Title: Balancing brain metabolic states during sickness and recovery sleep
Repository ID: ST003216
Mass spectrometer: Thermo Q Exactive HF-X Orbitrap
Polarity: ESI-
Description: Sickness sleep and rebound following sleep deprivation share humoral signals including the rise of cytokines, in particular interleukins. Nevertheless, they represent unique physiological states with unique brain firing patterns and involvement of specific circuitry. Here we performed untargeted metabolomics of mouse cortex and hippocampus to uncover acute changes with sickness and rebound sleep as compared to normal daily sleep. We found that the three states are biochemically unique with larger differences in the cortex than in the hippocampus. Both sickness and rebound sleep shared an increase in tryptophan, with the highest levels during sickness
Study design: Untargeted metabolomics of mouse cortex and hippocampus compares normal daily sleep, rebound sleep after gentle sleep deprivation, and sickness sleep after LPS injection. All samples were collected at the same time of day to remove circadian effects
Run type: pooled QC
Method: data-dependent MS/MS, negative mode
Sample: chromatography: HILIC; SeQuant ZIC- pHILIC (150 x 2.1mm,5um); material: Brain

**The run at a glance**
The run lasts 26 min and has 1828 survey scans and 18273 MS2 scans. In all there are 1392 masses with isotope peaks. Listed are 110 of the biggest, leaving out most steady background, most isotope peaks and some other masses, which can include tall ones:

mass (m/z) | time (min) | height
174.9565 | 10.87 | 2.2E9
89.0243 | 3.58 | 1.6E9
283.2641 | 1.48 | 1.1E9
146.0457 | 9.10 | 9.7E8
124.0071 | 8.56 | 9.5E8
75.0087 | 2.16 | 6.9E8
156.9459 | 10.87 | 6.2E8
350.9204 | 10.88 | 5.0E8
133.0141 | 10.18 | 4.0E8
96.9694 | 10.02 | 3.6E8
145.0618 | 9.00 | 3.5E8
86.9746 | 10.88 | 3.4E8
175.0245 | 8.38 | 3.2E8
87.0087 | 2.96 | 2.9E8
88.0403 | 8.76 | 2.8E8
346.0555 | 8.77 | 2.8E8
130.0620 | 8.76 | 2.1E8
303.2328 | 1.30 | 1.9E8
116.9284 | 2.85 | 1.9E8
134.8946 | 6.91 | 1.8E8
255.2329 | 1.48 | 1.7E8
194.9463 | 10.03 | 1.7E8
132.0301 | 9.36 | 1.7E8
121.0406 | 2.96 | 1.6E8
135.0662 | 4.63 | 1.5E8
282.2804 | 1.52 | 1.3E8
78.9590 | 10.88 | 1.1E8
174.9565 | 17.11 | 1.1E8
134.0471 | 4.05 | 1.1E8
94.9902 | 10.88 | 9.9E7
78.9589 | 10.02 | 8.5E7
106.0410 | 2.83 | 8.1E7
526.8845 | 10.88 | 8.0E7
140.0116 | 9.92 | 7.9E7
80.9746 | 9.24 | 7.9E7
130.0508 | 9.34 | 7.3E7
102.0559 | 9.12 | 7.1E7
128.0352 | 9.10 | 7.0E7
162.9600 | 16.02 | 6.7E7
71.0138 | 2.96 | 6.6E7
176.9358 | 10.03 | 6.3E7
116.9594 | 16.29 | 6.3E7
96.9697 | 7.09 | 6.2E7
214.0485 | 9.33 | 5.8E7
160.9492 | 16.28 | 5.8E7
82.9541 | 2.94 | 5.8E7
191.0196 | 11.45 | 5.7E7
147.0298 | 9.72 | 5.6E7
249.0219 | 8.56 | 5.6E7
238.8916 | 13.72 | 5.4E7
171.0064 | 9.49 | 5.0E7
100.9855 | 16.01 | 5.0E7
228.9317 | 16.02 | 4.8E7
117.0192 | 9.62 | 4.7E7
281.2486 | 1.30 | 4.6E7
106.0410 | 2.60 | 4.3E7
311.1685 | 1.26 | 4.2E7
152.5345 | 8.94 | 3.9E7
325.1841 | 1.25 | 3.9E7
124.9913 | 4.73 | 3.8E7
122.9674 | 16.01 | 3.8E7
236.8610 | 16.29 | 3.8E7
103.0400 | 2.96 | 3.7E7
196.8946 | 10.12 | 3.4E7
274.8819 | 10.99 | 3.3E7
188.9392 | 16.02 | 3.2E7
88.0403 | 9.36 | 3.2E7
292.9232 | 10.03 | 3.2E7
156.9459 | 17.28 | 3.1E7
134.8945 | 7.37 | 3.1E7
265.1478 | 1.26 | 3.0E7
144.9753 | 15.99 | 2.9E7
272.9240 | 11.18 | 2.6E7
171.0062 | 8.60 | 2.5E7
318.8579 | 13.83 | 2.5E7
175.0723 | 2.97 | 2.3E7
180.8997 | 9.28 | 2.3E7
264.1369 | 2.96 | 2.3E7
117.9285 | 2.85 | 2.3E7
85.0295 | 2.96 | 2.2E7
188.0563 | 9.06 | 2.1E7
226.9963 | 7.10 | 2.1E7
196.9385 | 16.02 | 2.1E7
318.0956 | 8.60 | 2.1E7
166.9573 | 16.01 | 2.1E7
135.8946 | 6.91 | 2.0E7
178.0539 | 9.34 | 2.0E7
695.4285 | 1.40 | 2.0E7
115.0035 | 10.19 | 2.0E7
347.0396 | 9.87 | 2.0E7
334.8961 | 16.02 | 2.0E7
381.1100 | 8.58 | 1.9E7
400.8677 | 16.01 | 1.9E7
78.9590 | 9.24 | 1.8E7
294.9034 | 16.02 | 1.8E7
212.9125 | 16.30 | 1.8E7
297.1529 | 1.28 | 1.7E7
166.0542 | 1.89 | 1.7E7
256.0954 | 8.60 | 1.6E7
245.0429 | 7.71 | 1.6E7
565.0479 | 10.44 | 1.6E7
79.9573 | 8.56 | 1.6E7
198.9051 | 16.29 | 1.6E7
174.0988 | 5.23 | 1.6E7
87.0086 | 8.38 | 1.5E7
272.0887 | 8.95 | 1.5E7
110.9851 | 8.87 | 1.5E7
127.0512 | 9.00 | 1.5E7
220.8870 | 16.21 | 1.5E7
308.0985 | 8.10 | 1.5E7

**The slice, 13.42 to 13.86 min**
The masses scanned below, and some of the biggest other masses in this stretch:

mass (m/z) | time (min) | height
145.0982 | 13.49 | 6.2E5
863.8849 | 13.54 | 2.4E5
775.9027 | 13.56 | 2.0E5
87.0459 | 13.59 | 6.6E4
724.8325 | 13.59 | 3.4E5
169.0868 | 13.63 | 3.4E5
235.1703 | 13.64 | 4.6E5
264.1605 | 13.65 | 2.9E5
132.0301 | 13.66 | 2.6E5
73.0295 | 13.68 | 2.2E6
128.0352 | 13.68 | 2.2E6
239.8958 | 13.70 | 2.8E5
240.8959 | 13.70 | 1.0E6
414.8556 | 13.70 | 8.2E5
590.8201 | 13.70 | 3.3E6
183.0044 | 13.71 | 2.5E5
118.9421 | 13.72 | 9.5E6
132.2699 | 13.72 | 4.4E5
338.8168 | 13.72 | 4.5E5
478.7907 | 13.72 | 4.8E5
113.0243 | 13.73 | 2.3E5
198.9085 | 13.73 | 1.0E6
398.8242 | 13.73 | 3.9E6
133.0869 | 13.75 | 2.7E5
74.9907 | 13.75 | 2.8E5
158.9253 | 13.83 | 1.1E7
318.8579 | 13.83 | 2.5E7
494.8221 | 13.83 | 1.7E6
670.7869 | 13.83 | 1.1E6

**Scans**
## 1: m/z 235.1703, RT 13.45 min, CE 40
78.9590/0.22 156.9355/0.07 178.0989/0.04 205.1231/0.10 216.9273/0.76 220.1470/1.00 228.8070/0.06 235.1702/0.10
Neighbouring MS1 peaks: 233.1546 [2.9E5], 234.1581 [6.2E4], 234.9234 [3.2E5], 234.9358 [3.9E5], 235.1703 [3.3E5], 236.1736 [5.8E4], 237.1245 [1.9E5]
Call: C15H23O2-; most likely C15H24O2 as [M-H]-. No structure assigned. (p = 1.00).
Chance of each structure for C15H24O2 [M-H]-: 2,6-di-tert-butyl-4-methoxyphenol, COc1cc(C(C)(C)C)c(O)c(C(C)(C)C)c1: 41%; 2,5-Di-tert-butyl-4-methoxyphenol, COc1cc(C(C)(C)C)c(O)cc1C(C)(C)C: 17%; other: 42%
Annotated peaks: 205.1231 C13H17O2-; 220.1470 C14H20O2-•; 235.1702 precursor

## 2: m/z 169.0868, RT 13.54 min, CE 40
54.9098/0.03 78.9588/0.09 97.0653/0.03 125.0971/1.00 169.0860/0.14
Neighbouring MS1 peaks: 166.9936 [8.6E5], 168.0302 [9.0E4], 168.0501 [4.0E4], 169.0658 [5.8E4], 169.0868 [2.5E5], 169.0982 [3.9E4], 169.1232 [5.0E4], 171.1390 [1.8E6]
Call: C9H13O3-; most likely C9H14O3 as [M-H]-. No structure assigned. (p = 0.93).
Annotated peaks: 125.0971 C8H13O-; 169.0860 precursor

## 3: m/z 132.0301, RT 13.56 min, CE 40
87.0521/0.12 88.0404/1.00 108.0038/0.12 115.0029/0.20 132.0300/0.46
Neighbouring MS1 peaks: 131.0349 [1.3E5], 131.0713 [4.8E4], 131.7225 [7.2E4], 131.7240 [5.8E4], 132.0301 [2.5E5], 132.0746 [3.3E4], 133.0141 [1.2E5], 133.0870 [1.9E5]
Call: The ion is C4H6NO4-. (p = 1.00). Class: Carboxylic acids and derivatives.
Annotated peaks: 88.0404 C3H6NO2-; 115.0029 C4H3O4-; 132.0300 precursor

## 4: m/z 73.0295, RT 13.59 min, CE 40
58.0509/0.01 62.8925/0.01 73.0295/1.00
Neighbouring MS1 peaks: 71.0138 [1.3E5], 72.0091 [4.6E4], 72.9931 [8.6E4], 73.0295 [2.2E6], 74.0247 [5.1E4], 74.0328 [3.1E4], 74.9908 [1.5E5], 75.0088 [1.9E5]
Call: The ion is C3H5O2-. This scan alone may not settle the call.

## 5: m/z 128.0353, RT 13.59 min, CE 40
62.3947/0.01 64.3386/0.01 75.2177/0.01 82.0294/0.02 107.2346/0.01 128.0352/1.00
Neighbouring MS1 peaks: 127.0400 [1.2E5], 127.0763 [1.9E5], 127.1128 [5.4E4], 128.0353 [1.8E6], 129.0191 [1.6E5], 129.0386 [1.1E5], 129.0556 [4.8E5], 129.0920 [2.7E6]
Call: The ion is C5H6NO3-. This scan alone may not settle the call.

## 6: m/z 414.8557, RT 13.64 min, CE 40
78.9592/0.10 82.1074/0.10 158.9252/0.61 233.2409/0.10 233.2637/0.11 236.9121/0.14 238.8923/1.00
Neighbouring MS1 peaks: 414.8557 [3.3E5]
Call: Likely inorganic or metal-containing ion. (p = 0.80)

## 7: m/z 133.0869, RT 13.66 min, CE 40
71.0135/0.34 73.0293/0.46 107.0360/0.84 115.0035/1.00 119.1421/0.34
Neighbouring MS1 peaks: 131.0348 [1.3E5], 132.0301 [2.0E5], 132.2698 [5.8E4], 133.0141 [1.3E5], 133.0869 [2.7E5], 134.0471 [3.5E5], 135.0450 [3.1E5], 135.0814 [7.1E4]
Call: Tentative composition C6H13O3-. Much of the strong signal is not assigned to this ion.

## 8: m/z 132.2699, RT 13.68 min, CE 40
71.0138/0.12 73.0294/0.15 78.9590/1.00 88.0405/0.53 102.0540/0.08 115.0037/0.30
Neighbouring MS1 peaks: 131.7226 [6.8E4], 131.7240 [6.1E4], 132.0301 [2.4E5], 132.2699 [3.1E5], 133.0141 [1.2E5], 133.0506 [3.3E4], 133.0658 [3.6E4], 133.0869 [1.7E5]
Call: Formula: undetermined. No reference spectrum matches.

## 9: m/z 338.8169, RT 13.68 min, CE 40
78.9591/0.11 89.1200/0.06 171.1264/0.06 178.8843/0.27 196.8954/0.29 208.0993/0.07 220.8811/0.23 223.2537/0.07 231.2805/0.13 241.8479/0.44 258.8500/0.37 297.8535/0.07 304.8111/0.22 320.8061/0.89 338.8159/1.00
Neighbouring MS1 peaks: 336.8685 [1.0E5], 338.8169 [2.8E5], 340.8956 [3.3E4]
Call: Likely inorganic or metal-containing ion. (p = 0.80)

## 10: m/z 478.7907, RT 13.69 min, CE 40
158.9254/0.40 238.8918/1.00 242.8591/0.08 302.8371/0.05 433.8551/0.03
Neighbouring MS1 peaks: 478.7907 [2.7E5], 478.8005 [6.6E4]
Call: Likely inorganic or metal-containing ion. (p = 0.80)

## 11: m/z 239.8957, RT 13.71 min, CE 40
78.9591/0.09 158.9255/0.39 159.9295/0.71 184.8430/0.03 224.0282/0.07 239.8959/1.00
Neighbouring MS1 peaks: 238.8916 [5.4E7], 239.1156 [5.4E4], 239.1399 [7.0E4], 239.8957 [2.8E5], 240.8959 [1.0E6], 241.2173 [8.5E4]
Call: Likely inorganic or metal-containing ion. (p = 0.65)

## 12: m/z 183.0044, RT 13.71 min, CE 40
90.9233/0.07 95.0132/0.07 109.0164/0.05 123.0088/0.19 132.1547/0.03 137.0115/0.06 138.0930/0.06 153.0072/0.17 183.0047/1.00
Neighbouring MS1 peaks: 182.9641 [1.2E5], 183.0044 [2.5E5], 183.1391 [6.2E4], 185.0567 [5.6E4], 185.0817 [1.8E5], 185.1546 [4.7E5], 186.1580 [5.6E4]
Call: Neutral formula C6H4N2O5 ([M-H]-); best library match 2,4-Dinitrophenol, SMILES O=[N+]([O-])c1ccc(O)c([N+](=O)[O-])c1. (Benzenoids > Phenols).
Annotated peaks: 95.0132 C5H3O2-; 109.0164 C5H3NO2-•; 183.0047 precursor

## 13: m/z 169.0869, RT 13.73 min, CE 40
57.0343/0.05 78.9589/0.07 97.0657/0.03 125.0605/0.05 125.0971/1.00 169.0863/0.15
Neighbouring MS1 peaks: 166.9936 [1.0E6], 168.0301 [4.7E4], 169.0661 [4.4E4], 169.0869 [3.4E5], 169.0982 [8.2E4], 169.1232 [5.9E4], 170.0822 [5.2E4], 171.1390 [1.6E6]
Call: C9H13O3-; most likely C9H14O3 as [M-H]-. No structure assigned. (p = 0.93).
Annotated peaks: 57.0343 C3H5O-; 125.0605 C7H9O2-; 125.0971 C8H13O-; 169.0863 precursor

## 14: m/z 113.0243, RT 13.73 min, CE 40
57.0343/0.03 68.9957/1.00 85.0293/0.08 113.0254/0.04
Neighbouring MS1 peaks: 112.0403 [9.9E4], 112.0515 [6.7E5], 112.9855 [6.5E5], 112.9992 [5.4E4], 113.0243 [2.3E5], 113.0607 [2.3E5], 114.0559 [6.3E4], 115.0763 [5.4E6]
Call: C5H5O3-; most likely C5H6O3 as [M-H]-. No structure assigned. Much of the strong signal is not assigned to this ion. The spectrum may be mixed.

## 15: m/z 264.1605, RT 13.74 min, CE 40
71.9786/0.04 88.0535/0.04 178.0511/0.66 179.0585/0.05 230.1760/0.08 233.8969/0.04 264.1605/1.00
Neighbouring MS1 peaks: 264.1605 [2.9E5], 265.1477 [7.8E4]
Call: Tentative composition C15H22NO3-. (p = 0.73).
Annotated peaks: 178.0511 C9H8NO3-; 264.1605 precursor

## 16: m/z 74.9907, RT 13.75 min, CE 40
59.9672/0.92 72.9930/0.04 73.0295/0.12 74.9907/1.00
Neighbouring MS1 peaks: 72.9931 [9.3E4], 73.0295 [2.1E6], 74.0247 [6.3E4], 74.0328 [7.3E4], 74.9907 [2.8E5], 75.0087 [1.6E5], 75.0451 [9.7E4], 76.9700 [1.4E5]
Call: C2H3OS-; most likely C2H4OS as [M-H]-. No structure assigned. (p = 0.88).
Chance of each structure for C2H4OS [M-H]-: Thioacetic acid, CC(=O)S: 43%; other: 57%

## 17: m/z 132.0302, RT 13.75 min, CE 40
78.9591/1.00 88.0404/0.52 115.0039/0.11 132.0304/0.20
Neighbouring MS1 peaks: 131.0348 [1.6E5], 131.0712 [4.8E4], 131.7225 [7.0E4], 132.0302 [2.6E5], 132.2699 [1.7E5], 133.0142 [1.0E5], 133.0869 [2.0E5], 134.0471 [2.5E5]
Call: The ion is C4H6NO4-. Much of the strong signal is not assigned to this ion.

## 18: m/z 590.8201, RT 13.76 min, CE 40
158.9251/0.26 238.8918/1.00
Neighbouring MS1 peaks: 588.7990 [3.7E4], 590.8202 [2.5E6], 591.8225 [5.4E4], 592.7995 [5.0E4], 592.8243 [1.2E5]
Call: Likely inorganic or metal-containing ion. (p = 0.65)

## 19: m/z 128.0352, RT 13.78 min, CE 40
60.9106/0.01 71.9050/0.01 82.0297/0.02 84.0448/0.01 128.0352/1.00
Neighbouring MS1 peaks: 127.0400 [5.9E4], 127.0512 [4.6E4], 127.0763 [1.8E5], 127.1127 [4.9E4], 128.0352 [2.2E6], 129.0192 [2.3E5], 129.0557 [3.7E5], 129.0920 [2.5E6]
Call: The ion is C5H6NO3-. (p = 1.00).
Annotated peaks: 82.0297 C4H4NO-; 84.0448 C4H6NO-; 128.0352 precursor

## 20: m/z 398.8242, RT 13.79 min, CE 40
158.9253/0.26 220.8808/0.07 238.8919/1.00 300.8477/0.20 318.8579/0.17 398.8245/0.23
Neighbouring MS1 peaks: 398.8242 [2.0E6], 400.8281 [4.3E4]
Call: Likely inorganic or metal-containing ion. (p = 0.80)

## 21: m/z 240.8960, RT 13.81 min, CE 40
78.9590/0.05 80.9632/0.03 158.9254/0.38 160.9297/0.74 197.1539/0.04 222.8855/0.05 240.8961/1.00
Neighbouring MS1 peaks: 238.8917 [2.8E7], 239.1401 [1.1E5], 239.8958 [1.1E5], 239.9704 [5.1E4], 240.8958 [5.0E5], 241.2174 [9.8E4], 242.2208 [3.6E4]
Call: Likely inorganic or metal-containing ion. (p = 0.80)

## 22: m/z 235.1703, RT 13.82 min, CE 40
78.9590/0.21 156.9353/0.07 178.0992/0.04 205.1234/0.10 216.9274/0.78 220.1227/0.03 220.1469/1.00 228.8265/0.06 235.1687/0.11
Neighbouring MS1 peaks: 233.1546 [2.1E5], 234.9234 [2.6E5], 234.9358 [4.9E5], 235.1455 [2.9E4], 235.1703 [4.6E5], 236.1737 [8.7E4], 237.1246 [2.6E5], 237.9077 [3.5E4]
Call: C15H23O2-; most likely C15H24O2 as [M-H]-. No structure assigned. (p = 1.00).
Chance of each structure for C15H24O2 [M-H]-: 2,6-di-tert-butyl-4-methoxyphenol, COc1cc(C(C)(C)C)c(O)c(C(C)(C)C)c1: 41%; 2,5-Di-tert-butyl-4-methoxyphenol, COc1cc(C(C)(C)C)c(O)cc1C(C)(C)C: 17%; other: 42%
Annotated peaks: 205.1234 C13H17O2-; 220.1469 C14H20O2-•; 235.1687 precursor

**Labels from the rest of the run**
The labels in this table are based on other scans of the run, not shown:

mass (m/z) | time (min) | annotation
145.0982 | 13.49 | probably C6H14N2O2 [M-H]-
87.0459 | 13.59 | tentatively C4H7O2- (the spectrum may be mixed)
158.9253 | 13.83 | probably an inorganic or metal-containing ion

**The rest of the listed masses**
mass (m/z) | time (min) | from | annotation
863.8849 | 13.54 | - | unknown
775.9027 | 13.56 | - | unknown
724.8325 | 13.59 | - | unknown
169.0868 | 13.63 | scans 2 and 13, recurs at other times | probably C9H14O3 [M-H]- (perhaps background, or a peak's tail)
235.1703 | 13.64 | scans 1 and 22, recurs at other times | probably C15H24O2 [M-H]- (perhaps background, or a peak's tail)
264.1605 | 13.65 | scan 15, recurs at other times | tentatively C15H22NO3- (perhaps background, or a peak's tail)
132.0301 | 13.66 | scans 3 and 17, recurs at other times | C4H6NO4- (perhaps background, or a peak's tail)
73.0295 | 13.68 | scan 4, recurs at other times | probably C3H5O2- (perhaps background, or a peak's tail)
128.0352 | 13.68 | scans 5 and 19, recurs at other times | probably C5H6NO3- (perhaps background, or a peak's tail)
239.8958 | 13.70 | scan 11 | probably an inorganic or metal-containing ion
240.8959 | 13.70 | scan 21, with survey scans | probably an isotope peak of 238.8916
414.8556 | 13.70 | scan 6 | probably an inorganic or metal-containing ion
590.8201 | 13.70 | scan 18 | probably an inorganic or metal-containing ion
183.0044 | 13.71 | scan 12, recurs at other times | putatively 2,4-Dinitrophenol, C6H4N2O5 [M-H]- (perhaps background, or a peak's tail)
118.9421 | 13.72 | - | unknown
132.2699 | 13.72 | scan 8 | unknown
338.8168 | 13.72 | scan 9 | probably an inorganic or metal-containing ion
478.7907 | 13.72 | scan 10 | probably an inorganic or metal-containing ion
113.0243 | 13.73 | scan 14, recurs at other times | probably C5H6O3 [M-H]- (the spectrum may be mixed) (perhaps background, or a peak's tail)
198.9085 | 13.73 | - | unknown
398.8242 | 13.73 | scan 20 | probably an inorganic or metal-containing ion
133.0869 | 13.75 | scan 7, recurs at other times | tentatively C6H13O3- (the spectrum may be mixed) (perhaps background, or a peak's tail)
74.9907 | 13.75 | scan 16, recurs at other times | probably C2H4OS [M-H]- (perhaps background, or a peak's tail)
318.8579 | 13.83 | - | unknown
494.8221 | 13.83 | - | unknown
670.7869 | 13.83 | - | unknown